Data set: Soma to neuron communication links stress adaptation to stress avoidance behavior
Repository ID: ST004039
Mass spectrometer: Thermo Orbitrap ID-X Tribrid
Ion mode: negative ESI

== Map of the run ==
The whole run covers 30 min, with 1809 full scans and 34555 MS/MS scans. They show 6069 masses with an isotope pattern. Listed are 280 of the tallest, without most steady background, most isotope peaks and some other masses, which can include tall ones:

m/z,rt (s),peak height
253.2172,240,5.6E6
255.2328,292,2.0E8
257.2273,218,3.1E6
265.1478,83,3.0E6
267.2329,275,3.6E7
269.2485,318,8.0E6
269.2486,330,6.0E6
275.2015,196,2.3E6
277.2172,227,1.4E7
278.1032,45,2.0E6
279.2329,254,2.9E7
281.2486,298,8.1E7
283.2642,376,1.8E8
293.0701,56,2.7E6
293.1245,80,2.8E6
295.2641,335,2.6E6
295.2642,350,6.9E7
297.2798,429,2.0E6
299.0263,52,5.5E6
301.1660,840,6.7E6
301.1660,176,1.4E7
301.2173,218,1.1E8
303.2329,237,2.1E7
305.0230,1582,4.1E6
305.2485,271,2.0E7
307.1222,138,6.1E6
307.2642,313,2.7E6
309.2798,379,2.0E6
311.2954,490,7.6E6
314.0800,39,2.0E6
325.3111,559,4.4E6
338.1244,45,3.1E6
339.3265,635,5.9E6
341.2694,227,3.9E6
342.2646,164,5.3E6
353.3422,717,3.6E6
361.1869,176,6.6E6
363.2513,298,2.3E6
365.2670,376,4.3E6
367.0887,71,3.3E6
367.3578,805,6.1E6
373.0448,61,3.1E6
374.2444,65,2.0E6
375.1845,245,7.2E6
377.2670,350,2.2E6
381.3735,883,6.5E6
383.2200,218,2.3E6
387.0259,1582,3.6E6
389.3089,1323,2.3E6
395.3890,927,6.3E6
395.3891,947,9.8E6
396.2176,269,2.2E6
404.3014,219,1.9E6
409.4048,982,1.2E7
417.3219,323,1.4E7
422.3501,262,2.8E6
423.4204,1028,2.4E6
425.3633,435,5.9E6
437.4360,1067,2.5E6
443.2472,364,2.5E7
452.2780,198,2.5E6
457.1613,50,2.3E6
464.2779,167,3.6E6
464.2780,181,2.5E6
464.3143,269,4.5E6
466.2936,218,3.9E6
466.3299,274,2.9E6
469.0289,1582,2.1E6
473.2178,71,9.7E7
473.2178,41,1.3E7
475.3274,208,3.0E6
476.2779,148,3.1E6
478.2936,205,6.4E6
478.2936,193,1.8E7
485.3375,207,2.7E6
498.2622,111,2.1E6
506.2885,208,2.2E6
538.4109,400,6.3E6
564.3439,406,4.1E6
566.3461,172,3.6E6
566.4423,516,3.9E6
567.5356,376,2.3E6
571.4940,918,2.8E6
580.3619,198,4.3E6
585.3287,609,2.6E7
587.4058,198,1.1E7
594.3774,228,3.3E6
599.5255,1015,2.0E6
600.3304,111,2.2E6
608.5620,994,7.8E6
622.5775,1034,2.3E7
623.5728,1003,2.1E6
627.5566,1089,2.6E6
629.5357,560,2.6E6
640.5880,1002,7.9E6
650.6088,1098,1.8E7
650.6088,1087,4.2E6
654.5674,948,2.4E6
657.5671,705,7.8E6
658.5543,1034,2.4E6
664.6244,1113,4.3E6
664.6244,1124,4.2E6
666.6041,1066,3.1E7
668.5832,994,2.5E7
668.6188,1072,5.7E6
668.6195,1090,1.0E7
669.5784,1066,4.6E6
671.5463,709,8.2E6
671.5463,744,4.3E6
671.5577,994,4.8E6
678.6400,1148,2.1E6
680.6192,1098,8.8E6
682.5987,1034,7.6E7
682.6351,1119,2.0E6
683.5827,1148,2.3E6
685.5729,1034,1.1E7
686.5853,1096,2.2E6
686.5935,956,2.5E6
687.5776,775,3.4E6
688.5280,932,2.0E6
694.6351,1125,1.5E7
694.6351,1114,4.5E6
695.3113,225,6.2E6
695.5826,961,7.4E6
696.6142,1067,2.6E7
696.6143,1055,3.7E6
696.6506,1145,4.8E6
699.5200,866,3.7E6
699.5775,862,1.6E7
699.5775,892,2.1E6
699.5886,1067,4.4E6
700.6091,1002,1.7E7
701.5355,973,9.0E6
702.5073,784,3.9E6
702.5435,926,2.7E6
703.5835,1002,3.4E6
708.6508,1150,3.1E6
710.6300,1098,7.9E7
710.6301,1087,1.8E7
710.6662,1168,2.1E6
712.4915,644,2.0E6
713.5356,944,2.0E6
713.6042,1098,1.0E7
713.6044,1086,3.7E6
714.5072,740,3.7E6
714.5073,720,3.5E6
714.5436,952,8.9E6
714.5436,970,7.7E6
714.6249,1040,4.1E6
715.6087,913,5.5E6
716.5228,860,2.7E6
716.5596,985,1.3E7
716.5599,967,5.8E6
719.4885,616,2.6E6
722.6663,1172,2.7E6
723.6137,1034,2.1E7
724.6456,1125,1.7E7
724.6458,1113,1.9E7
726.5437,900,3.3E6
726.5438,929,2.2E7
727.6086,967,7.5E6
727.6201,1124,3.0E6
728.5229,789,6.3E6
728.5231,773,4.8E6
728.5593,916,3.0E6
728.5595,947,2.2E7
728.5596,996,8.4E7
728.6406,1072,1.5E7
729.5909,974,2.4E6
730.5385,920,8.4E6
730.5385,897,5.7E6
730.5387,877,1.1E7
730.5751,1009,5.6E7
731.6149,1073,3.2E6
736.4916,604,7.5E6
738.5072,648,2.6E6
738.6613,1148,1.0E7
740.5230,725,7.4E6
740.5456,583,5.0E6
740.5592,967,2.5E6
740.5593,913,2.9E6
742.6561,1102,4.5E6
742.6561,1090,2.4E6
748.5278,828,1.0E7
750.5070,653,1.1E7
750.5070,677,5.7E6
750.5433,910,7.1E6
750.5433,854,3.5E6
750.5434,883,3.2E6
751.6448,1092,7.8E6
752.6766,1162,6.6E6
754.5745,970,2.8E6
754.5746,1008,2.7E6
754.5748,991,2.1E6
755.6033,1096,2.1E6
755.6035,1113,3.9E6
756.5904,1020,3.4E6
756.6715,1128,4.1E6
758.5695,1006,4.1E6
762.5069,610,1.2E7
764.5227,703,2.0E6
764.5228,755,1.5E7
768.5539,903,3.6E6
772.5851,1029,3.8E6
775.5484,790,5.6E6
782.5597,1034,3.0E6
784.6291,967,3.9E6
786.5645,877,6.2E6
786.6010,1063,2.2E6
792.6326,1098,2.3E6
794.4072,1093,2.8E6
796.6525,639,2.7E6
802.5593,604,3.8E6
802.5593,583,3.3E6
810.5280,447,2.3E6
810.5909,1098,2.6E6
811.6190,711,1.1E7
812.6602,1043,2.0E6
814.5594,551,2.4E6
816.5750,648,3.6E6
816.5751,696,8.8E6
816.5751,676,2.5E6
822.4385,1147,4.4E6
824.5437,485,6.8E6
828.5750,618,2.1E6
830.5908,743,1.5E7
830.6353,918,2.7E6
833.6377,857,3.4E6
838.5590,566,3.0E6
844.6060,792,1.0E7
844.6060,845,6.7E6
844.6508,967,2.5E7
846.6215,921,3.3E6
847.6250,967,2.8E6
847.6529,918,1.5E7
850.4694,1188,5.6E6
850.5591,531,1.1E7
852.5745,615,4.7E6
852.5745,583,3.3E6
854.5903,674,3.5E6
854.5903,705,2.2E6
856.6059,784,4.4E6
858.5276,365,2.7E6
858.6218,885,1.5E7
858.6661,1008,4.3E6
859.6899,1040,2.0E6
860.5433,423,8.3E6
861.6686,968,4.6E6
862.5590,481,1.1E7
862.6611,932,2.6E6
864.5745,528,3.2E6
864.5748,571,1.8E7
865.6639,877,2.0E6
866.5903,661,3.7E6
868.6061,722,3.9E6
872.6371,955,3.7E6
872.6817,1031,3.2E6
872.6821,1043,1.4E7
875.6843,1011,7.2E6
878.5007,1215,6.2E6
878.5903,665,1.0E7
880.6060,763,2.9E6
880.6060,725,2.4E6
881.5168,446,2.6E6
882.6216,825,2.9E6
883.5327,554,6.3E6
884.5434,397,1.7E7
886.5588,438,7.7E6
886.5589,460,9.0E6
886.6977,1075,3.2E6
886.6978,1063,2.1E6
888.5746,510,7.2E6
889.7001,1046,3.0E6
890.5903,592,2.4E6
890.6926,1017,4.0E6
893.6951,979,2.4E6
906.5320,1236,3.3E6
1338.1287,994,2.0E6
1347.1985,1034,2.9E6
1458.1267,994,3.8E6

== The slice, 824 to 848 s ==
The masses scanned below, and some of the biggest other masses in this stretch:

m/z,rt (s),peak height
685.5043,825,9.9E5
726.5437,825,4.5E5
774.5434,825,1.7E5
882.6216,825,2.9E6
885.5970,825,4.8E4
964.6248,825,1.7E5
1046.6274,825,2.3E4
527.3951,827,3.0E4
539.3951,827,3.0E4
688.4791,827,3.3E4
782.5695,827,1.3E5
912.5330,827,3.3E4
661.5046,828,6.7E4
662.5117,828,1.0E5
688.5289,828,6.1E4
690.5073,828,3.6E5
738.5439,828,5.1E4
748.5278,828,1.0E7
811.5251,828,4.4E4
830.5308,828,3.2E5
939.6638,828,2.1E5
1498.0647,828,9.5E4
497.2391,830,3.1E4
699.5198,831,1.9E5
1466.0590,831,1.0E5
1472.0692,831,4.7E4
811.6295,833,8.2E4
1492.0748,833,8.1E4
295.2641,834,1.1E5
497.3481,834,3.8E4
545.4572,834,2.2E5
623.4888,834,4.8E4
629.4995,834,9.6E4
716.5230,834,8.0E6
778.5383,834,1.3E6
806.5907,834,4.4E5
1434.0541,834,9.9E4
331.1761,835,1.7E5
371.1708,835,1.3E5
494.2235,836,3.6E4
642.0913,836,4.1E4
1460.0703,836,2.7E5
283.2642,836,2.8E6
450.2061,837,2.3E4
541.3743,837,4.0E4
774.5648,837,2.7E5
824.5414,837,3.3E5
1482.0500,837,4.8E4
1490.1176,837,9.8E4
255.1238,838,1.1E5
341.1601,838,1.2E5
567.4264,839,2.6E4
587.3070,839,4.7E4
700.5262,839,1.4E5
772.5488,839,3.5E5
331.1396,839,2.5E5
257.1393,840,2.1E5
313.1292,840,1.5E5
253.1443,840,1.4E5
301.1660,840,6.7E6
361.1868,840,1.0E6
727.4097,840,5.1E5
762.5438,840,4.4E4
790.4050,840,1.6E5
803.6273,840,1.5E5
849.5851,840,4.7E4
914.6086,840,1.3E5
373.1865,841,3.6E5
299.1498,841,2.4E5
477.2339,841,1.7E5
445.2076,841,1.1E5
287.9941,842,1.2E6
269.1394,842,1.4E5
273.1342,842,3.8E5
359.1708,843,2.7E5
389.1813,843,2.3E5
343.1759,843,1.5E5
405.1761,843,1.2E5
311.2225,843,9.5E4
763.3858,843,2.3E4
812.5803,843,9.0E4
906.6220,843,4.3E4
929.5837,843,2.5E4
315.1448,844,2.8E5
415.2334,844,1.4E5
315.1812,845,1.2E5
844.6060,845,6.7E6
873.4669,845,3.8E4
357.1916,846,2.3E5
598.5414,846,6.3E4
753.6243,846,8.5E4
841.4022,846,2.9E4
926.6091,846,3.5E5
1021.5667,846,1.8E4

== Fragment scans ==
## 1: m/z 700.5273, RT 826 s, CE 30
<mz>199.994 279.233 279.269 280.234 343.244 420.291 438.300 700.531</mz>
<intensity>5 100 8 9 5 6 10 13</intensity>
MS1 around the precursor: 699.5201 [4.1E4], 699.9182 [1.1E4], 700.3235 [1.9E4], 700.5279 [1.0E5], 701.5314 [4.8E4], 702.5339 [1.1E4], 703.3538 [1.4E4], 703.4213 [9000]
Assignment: Likely formula C39H76NO7P ([M-H]-, ion C39H75NO7P-). (p = 0.99) Class: Glycerophospholipids.

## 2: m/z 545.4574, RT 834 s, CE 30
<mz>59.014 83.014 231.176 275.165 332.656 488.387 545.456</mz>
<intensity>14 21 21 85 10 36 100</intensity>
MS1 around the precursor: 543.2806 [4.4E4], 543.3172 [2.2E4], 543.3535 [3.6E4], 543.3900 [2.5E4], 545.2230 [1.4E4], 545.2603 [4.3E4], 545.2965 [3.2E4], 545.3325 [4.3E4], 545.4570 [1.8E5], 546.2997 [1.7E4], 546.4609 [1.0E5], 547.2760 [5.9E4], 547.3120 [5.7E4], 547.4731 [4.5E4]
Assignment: Assigned ions: 275.165 C17H23O3-, 231.176 C16H23O-. Likely formula C35H62O4 ([M-H]-, ion C35H61O4-). (p = 0.97)

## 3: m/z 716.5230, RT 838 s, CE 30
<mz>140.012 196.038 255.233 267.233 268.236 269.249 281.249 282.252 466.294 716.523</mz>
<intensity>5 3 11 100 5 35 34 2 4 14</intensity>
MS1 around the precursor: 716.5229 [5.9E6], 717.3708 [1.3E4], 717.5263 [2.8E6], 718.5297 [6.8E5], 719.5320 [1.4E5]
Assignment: Assigned ions: 269.249 C17H33O2-, 267.233 C17H31O2-. phosphatidylethanolamine; PE 17:0_17:1; C39H76NO8P; [M-H]-. Double-bond positions are not determined.

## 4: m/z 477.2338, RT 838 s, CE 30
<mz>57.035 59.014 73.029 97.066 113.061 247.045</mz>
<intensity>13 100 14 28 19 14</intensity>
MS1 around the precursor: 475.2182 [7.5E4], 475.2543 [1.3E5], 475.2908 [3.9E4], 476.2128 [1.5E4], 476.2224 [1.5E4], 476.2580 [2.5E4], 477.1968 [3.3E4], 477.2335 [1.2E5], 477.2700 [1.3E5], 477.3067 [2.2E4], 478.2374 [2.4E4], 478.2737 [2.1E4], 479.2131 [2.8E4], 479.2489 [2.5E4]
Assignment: Fragment formulas: 247.045 C9H11O8-, 113.061 C6H9O2-, 97.066 C6H9O-, 59.014 C2H3O2-. Tentative composition C22H37O11-. (p = 0.68) The spectrum may be mixed.

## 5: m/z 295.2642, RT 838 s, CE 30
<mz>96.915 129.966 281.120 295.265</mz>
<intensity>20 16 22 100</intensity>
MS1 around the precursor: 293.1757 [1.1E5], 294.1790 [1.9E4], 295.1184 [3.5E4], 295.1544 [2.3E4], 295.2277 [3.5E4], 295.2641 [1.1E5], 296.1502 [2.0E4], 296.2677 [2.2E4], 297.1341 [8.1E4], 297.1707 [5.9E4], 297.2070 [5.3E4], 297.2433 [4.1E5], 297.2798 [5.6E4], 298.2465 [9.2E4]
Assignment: Ion formula C19H35O2-; adduct and structure open. May be an in-source fragment.

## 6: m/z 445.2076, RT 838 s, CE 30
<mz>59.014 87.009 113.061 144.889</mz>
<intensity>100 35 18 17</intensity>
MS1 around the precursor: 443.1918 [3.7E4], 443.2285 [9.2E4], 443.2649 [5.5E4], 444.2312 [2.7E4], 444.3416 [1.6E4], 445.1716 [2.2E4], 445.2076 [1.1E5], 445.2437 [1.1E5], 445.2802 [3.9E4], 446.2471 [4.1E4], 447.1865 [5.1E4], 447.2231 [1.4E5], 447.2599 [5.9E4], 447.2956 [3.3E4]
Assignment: Peaks explained: 113.061 C6H9O2-, 87.009 C3H3O3-, 59.014 C2H3O2-. Tentative composition C21H33O10-. (p = 0.57) The spectrum may be mixed.

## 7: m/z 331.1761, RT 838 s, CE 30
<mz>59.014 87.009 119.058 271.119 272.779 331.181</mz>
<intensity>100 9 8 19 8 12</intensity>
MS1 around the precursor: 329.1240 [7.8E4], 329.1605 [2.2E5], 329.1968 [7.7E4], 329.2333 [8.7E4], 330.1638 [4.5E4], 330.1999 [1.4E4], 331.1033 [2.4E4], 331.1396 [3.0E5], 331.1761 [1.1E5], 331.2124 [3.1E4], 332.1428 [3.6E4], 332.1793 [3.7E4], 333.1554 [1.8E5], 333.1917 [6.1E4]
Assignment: Fragment formulas: 271.119 C13H19O6-, 87.009 C3H3O3-, 59.014 C2H3O2-. Ion formula C16H27O7-; adduct and structure open. (p = 0.98)

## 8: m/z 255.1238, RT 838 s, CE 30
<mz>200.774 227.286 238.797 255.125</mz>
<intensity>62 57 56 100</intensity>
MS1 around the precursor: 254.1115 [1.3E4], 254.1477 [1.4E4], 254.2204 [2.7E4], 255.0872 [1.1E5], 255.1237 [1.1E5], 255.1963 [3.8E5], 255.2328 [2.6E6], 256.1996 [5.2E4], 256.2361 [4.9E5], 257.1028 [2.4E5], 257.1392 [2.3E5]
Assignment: Ion formula C13H19O5-; adduct and structure open. This scan alone may not settle the call. The spectrum may be mixed.

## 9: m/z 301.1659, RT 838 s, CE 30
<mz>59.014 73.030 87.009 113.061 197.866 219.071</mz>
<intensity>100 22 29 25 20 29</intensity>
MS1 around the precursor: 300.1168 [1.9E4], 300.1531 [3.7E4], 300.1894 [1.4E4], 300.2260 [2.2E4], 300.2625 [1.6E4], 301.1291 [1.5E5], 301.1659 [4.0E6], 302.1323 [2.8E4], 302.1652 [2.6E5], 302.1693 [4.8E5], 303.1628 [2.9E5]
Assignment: Fragment formulas: 113.061 C6H9O2-, 87.009 C3H3O3-, 59.014 C2H3O2-. Ion formula C15H25O6-; adduct and structure open. (p = 1.00)

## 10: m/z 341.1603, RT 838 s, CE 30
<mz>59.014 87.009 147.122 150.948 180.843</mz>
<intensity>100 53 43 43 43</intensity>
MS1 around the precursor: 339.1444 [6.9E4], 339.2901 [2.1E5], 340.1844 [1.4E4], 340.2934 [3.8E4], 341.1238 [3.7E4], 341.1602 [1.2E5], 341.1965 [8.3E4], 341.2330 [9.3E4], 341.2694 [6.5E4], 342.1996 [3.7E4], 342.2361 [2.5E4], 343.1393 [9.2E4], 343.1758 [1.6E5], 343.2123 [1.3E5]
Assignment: Fragments: 87.009 C3H3O3-, 59.014 C2H3O2-. Tentative composition C17H25O7-. (p = 0.85) The spectrum may be mixed.

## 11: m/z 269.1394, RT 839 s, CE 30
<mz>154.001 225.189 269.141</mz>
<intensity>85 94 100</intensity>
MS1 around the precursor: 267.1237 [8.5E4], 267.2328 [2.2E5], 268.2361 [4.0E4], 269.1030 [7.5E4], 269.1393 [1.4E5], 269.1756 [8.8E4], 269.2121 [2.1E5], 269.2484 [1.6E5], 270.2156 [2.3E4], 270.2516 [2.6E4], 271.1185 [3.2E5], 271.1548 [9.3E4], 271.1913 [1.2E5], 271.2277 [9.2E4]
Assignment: Tentative composition C14H21O5-. This scan alone may not settle the call. The spectrum may be mixed.

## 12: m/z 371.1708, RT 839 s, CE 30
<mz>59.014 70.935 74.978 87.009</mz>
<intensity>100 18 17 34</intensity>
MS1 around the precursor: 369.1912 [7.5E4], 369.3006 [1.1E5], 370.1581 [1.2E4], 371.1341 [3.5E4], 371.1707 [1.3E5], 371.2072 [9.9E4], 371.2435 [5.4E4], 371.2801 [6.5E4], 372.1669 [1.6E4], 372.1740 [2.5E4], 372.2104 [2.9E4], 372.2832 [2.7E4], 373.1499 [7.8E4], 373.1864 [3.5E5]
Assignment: Ion formula C18H27O8-; adduct and structure open. (p = 0.97)

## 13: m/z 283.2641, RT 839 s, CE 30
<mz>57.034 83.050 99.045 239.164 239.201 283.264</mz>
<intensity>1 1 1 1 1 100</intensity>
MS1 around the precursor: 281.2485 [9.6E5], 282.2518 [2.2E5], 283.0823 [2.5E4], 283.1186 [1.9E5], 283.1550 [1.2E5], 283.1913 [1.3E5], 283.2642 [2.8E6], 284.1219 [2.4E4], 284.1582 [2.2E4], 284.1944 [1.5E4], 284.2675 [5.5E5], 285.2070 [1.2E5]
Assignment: Ion formula C18H35O2-; adduct and structure open. (p = 1.00) Class: Fatty Acyls. May be an in-source fragment.

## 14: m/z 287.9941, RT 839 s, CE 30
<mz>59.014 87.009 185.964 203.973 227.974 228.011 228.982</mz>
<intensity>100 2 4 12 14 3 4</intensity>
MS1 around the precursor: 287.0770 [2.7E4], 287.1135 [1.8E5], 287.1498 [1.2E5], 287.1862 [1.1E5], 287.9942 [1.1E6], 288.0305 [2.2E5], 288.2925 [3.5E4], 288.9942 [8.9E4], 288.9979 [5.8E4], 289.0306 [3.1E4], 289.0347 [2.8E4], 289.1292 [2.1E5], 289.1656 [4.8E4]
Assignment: Neutral losses: C2H4O2 to 227.974. Tentative formulas, best first: C8H8N3O5P2-, score 0.66; C6H11NO8PS-, score 0.25. The first would be C8H9N3O5P2 as [M-H]-. Assuming C8H8N3O5P2-: fragments: 227.974 C6H4N3O3P2-, 59.014 C2H3O2-.

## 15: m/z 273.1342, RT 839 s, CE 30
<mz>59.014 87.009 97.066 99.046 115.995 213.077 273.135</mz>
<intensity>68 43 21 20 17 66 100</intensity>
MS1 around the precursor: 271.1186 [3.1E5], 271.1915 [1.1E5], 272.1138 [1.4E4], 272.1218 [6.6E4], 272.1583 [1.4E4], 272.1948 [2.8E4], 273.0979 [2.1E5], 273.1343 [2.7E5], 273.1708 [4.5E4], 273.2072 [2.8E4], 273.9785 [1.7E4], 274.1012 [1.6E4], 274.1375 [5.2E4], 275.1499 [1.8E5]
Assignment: Ion formula C13H21O6-; adduct and structure open. (p = 1.00)

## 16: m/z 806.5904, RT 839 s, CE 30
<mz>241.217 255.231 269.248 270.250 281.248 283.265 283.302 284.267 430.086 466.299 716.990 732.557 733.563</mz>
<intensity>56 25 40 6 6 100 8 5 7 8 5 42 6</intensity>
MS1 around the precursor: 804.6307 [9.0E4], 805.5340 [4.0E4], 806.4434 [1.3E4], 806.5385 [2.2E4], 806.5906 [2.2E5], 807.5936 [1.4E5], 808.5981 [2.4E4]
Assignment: Assigned product ions: 283.302 C19H39O-, 283.265 C18H35O2-, 269.248 C17H33O2-, 241.217 C15H29O2-. phosphatidylcholine; PC 15:0_18:0; C41H82NO8P; [M+CH3COO]-. The spectrum gives chain length, not branching or attachment site.

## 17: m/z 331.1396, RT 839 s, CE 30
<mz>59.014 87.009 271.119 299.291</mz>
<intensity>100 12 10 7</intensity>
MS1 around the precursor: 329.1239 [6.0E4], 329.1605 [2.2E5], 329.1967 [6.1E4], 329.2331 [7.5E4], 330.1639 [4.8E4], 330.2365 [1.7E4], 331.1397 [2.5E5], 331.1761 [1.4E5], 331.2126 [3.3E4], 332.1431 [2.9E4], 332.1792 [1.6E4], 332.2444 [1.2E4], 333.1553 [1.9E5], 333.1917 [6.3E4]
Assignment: Ion formula C15H23O8-; adduct and structure open. (p = 0.99)

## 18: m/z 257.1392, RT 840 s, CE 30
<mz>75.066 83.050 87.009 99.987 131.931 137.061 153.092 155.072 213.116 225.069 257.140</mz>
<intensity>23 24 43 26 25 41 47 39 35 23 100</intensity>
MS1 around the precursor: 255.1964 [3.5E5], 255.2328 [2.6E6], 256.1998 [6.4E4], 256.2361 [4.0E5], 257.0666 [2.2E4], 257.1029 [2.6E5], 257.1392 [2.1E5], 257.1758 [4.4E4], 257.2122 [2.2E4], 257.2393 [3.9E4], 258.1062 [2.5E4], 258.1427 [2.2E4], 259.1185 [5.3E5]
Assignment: Ion formula C13H21O5-; adduct and structure open. This scan alone may not settle the call. (p = 0.97) The spectrum may be mixed.

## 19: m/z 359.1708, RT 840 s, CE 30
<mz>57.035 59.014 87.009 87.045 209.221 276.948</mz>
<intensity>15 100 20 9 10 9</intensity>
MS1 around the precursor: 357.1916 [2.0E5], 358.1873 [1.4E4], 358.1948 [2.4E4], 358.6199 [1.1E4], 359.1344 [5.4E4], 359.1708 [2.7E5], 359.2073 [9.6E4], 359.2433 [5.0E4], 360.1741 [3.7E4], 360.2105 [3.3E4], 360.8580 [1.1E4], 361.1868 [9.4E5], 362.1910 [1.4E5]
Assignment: Ion formula C17H27O8-; adduct and structure open. (p = 0.99)

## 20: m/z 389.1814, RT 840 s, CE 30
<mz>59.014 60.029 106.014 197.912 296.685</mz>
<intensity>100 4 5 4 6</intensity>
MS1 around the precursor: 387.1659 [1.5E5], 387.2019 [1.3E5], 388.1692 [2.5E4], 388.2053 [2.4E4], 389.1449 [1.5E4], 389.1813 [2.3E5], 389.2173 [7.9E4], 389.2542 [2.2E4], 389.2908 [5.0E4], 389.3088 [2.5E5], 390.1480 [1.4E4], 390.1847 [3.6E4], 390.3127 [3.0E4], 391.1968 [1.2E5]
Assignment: Tentative composition C18H29O9-. (p = 0.72) The spectrum may be mixed.

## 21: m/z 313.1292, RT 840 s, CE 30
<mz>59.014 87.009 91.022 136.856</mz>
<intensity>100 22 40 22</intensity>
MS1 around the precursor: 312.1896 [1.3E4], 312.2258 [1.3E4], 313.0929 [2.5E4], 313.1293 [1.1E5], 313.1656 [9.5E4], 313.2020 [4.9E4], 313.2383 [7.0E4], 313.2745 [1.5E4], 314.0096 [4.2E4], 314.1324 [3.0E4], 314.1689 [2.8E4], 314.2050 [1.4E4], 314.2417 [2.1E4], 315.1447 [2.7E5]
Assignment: Tentative composition C15H21O7-. This scan alone may not settle the call. (p = 0.87) The spectrum may be mixed.

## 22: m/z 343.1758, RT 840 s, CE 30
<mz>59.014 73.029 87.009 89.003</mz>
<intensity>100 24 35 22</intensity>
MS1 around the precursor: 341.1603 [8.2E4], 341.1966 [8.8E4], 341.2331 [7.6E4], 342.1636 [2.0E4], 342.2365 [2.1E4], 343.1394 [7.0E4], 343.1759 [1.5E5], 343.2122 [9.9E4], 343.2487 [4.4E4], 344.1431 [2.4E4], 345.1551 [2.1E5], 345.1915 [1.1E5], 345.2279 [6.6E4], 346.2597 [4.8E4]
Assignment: Assigned ions: 87.009 C3H3O3-, 73.029 C3H5O2-, 59.014 C2H3O2-. Ion formula C17H27O7-; adduct and structure open. (p = 0.99)

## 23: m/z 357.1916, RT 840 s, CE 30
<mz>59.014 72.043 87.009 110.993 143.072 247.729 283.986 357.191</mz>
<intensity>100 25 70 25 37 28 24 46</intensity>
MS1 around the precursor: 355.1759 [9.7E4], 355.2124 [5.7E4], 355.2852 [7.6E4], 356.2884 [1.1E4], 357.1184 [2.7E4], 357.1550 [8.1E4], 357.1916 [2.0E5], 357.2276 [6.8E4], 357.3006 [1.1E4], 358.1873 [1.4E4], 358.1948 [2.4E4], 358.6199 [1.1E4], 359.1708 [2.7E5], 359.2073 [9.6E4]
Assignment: Ion formula C18H29O7-; adduct and structure open. (p = 0.99)

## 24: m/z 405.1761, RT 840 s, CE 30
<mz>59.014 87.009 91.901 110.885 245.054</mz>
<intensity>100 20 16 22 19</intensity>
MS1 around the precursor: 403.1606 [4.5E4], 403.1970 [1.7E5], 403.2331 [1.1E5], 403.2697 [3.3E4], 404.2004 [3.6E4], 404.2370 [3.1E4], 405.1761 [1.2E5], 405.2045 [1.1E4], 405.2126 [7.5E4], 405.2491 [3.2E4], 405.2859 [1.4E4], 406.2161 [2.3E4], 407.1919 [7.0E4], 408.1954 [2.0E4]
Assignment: Ion formula C18H29O10-; adduct and structure open. (p = 0.92)

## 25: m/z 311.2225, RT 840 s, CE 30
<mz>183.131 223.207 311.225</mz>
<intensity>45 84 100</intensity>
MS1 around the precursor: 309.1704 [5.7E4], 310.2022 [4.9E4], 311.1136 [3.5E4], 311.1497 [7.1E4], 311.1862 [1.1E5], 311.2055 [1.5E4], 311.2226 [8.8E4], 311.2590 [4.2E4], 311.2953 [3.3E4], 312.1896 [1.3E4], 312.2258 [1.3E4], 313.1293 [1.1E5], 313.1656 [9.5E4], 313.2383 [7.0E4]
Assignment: Tentative composition C18H31O4-. This scan alone may not settle the call. (p = 0.84) The spectrum may be mixed.

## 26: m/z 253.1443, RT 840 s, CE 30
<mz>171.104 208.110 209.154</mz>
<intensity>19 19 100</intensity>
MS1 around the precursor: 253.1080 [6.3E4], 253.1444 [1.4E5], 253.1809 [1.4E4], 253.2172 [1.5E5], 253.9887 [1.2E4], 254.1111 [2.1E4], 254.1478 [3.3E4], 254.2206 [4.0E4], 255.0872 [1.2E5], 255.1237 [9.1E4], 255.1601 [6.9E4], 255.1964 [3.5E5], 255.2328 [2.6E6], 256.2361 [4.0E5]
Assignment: Assigned product ions: 209.154 C13H21O2-, 171.104 C9H15O3-. Likely formula C14H22O4 ([M-H]-, ion C14H21O4-). (p = 0.93).
Structure candidates for C14H22O4 [M-H]-, most likely first: C=C1C(=O)OC(CCCCCCCC)C1C(=O)O, p=26% | 4-methyl-2-octyl-5-oxo-2H-furan-3-carboxylic acid, CCCCCCCCC1OC(=O)C(C)=C1C(=O)O, p=3% | none of these, p=71%

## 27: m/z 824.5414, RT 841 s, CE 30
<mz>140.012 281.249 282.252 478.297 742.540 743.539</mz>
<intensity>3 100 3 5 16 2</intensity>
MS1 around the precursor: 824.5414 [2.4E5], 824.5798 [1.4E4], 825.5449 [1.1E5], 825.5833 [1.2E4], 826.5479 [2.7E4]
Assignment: Tentative composition C43H80NNaO10P-. Another ion of the same compound would help confirm this. (p = 0.76)

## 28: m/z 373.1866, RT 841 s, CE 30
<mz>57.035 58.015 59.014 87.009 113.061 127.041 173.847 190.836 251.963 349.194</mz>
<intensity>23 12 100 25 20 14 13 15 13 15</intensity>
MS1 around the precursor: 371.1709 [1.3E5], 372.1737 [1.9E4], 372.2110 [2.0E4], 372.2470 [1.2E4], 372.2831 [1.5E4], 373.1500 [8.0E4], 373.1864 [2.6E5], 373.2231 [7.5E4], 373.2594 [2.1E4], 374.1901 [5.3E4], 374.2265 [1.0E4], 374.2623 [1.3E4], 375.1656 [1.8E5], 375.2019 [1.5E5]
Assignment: Fragment formulas: 113.061 C6H9O2-, 87.009 C3H3O3-, 59.014 C2H3O2-, 57.035 C3H5O-. Ion formula C18H29O8-; adduct and structure open. (p = 0.98)

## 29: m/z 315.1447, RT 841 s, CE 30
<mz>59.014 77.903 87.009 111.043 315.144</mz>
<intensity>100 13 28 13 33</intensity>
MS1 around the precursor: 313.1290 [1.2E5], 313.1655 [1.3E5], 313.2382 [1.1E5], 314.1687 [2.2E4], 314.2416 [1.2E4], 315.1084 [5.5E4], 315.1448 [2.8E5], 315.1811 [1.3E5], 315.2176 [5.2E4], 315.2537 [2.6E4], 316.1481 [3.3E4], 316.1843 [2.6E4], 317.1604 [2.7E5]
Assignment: Ion formula C15H23O7-; adduct and structure open. This scan alone may not settle the call. (p = 0.93) The spectrum may be mixed.

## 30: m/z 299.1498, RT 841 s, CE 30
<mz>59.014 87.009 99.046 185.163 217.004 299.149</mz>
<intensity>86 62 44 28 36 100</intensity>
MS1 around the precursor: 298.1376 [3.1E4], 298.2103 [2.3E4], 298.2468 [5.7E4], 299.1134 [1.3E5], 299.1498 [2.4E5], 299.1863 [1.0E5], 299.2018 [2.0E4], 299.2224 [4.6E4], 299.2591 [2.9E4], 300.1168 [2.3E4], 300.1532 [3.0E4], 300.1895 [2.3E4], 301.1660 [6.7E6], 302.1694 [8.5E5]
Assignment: Peaks explained: 99.046 C5H7O2-, 87.009 C3H3O3-, 59.014 C2H3O2-. Tentative composition C15H23O6-. (p = 0.54) The spectrum may be mixed.

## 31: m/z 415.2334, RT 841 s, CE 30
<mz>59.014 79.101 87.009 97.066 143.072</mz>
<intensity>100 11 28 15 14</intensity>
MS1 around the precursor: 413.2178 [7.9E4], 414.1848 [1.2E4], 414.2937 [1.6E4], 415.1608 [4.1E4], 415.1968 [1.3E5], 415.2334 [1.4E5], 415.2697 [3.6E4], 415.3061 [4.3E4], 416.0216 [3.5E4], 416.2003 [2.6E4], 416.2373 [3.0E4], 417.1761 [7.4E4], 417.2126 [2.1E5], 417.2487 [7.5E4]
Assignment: Fragment formulas: 97.066 C6H9O-, 87.009 C3H3O3-, 59.014 C2H3O2-. Ion formula C21H35O8-; adduct and structure open. (p = 0.98)

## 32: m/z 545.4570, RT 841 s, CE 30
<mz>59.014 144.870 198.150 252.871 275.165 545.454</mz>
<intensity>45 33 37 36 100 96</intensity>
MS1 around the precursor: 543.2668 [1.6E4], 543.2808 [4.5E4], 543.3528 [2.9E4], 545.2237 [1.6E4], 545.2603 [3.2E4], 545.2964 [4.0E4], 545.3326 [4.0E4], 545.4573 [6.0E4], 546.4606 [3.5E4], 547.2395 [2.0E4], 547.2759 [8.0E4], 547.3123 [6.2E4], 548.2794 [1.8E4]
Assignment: Tentative composition C35H61O4-. This scan alone may not settle the call. (p = 0.72) The spectrum may be mixed.

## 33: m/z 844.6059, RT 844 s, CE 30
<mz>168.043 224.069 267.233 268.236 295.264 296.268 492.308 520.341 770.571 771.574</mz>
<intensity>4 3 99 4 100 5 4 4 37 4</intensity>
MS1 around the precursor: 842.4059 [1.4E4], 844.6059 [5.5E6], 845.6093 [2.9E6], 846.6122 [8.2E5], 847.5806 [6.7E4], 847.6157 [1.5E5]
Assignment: Peaks explained: 770.571 C43H81NO8P-, 492.308 C24H47NO7P-, 295.264 C19H35O2-, 267.233 C17H31O2-. PC 17:1_19:1, C44H84NO8P, [M+CH3COO]-; phosphatidylcholine by its class-specific fragments.

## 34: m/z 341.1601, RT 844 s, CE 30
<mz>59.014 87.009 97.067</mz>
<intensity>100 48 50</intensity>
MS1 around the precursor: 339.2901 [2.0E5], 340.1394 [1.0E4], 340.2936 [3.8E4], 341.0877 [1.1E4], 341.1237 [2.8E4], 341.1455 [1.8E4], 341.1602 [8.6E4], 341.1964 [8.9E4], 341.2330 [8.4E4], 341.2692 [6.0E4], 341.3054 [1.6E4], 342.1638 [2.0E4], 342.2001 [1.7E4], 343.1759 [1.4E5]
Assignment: Fragments: 87.009 C3H3O3-, 59.014 C2H3O2-. Ion formula C17H25O7-; adduct and structure open. (p = 0.91)

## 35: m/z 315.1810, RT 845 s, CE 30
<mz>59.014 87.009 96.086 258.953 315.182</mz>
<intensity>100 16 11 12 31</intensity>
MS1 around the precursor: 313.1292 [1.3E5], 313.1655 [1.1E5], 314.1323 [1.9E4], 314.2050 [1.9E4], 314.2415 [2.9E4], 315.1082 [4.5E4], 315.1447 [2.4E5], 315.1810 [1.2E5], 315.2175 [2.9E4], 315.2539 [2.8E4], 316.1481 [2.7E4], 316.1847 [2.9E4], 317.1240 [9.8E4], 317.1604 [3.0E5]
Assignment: Ion formula C16H27O6-; adduct and structure open. (p = 0.92)

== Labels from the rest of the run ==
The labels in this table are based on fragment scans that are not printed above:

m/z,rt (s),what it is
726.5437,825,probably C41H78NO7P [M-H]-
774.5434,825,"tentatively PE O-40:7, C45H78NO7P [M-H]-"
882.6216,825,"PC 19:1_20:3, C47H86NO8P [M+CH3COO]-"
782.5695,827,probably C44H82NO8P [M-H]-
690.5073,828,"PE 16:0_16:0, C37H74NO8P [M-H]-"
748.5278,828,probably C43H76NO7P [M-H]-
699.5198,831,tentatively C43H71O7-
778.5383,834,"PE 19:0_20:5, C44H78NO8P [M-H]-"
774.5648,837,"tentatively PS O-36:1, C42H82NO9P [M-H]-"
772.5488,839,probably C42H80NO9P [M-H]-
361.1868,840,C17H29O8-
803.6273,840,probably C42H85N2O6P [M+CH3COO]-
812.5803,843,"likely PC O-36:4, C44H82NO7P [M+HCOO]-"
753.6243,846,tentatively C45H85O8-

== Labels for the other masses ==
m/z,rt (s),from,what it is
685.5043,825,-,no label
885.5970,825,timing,probably [M+NO3]- of the molecule that gives 882.6216 (PC 19:1_20:3)
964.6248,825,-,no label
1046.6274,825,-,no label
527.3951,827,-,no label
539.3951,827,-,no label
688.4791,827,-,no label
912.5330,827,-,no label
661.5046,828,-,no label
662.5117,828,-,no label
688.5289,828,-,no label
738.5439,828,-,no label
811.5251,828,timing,probably [M+NO3]- of the molecule that gives 748.5278 (C43H76NO7P)
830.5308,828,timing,probably [M-H+CH3COONa]- of the molecule that gives 748.5278 (C43H76NO7P)
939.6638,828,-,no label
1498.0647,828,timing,probably [2M-H]- of the molecule that gives 748.5278 (C43H76NO7P)
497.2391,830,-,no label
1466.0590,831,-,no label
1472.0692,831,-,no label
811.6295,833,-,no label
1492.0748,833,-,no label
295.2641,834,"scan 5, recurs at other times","probably C19H35O2- (perhaps background, or a peak's tail)"
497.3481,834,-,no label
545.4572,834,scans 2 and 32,probably C35H62O4 [M-H]-
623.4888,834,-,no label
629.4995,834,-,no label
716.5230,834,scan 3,"PE 17:0_17:1, C39H76NO8P [M-H]-"
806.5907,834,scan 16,"PC 15:0_18:0, C41H82NO8P [M+CH3COO]-"
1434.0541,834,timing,probably [2M-H]- of the molecule that gives 716.5230 (PE 17:0_17:1)
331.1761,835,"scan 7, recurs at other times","C16H27O7- (perhaps background, or a peak's tail)"
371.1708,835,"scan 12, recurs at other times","C18H27O8- (perhaps background, or a peak's tail)"
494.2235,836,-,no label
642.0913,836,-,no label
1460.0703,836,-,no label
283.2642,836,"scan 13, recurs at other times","C18H35O2- (perhaps background, or a peak's tail)"
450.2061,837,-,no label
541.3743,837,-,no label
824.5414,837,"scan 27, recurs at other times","tentatively C43H80NNaO10P- (perhaps background, or a peak's tail)"
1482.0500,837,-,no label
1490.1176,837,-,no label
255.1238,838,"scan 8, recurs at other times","probably C13H19O5- (the spectrum may be mixed) (perhaps background, or a peak's tail)"
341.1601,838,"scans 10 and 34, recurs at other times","tentatively C17H25O7- (the spectrum may be mixed) (perhaps background, or a peak's tail)"
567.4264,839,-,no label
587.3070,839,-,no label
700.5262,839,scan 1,probably C39H76NO7P [M-H]-
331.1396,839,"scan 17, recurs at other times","C15H23O8- (perhaps background, or a peak's tail)"
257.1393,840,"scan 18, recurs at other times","probably C13H21O5- (the spectrum may be mixed) (perhaps background, or a peak's tail)"
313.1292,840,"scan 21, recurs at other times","tentatively C15H21O7- (the spectrum may be mixed) (perhaps background, or a peak's tail)"
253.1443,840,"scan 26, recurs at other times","probably C14H22O4 [M-H]- (perhaps background, or a peak's tail)"
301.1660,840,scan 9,C15H25O6-
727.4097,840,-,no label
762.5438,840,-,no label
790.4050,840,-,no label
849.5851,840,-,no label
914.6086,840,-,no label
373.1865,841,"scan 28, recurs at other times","C18H29O8- (perhaps background, or a peak's tail)"
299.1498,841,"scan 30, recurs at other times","tentatively C15H23O6- (the spectrum may be mixed) (perhaps background, or a peak's tail)"
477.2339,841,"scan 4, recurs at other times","tentatively C22H37O11- (the spectrum may be mixed) (perhaps background, or a peak's tail)"
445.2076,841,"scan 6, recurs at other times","tentatively C21H33O10- (the spectrum may be mixed) (perhaps background, or a peak's tail)"
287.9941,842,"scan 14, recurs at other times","no label (perhaps background, or a peak's tail)"
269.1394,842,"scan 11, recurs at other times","tentatively C14H21O5- (the spectrum may be mixed) (perhaps background, or a peak's tail)"
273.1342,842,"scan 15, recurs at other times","C13H21O6- (perhaps background, or a peak's tail)"
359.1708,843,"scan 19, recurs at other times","C17H27O8- (perhaps background, or a peak's tail)"
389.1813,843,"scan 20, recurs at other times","tentatively C18H29O9- (the spectrum may be mixed) (perhaps background, or a peak's tail)"
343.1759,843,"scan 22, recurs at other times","C17H27O7- (perhaps background, or a peak's tail)"
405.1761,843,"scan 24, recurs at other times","C18H29O10- (perhaps background, or a peak's tail)"
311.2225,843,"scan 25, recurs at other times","tentatively C18H31O4- (the spectrum may be mixed) (perhaps background, or a peak's tail)"
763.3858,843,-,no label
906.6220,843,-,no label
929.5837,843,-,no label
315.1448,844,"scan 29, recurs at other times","probably C15H23O7- (the spectrum may be mixed) (perhaps background, or a peak's tail)"
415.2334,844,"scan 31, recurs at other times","C21H35O8- (perhaps background, or a peak's tail)"
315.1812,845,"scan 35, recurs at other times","C16H27O6- (perhaps background, or a peak's tail)"
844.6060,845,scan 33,"PC 17:1_19:1, C44H84NO8P [M+CH3COO]-"
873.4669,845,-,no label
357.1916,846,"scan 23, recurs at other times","C18H29O7- (perhaps background, or a peak's tail)"
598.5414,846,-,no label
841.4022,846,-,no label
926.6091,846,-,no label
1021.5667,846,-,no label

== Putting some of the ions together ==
- At 825 s, 2 masses probably come from one molecule, PC 19:1_20:3 (C47H86NO8P): 882.6216 [M+CH3COO]- and 885.5970 [M+NO3]-.
- At 828 s, 4 masses probably come from one molecule, C43H76NO7P: 748.5278 [M-H]-, 811.5251 [M+NO3]-, 830.5308 [M-H+CH3COONa]- and 1498.0647 [2M-H]-.
- At 834 s, 2 masses probably come from one molecule, PE 17:0_17:1 (C39H76NO8P): 716.5230 [M-H]- and 1434.0541 [2M-H]-.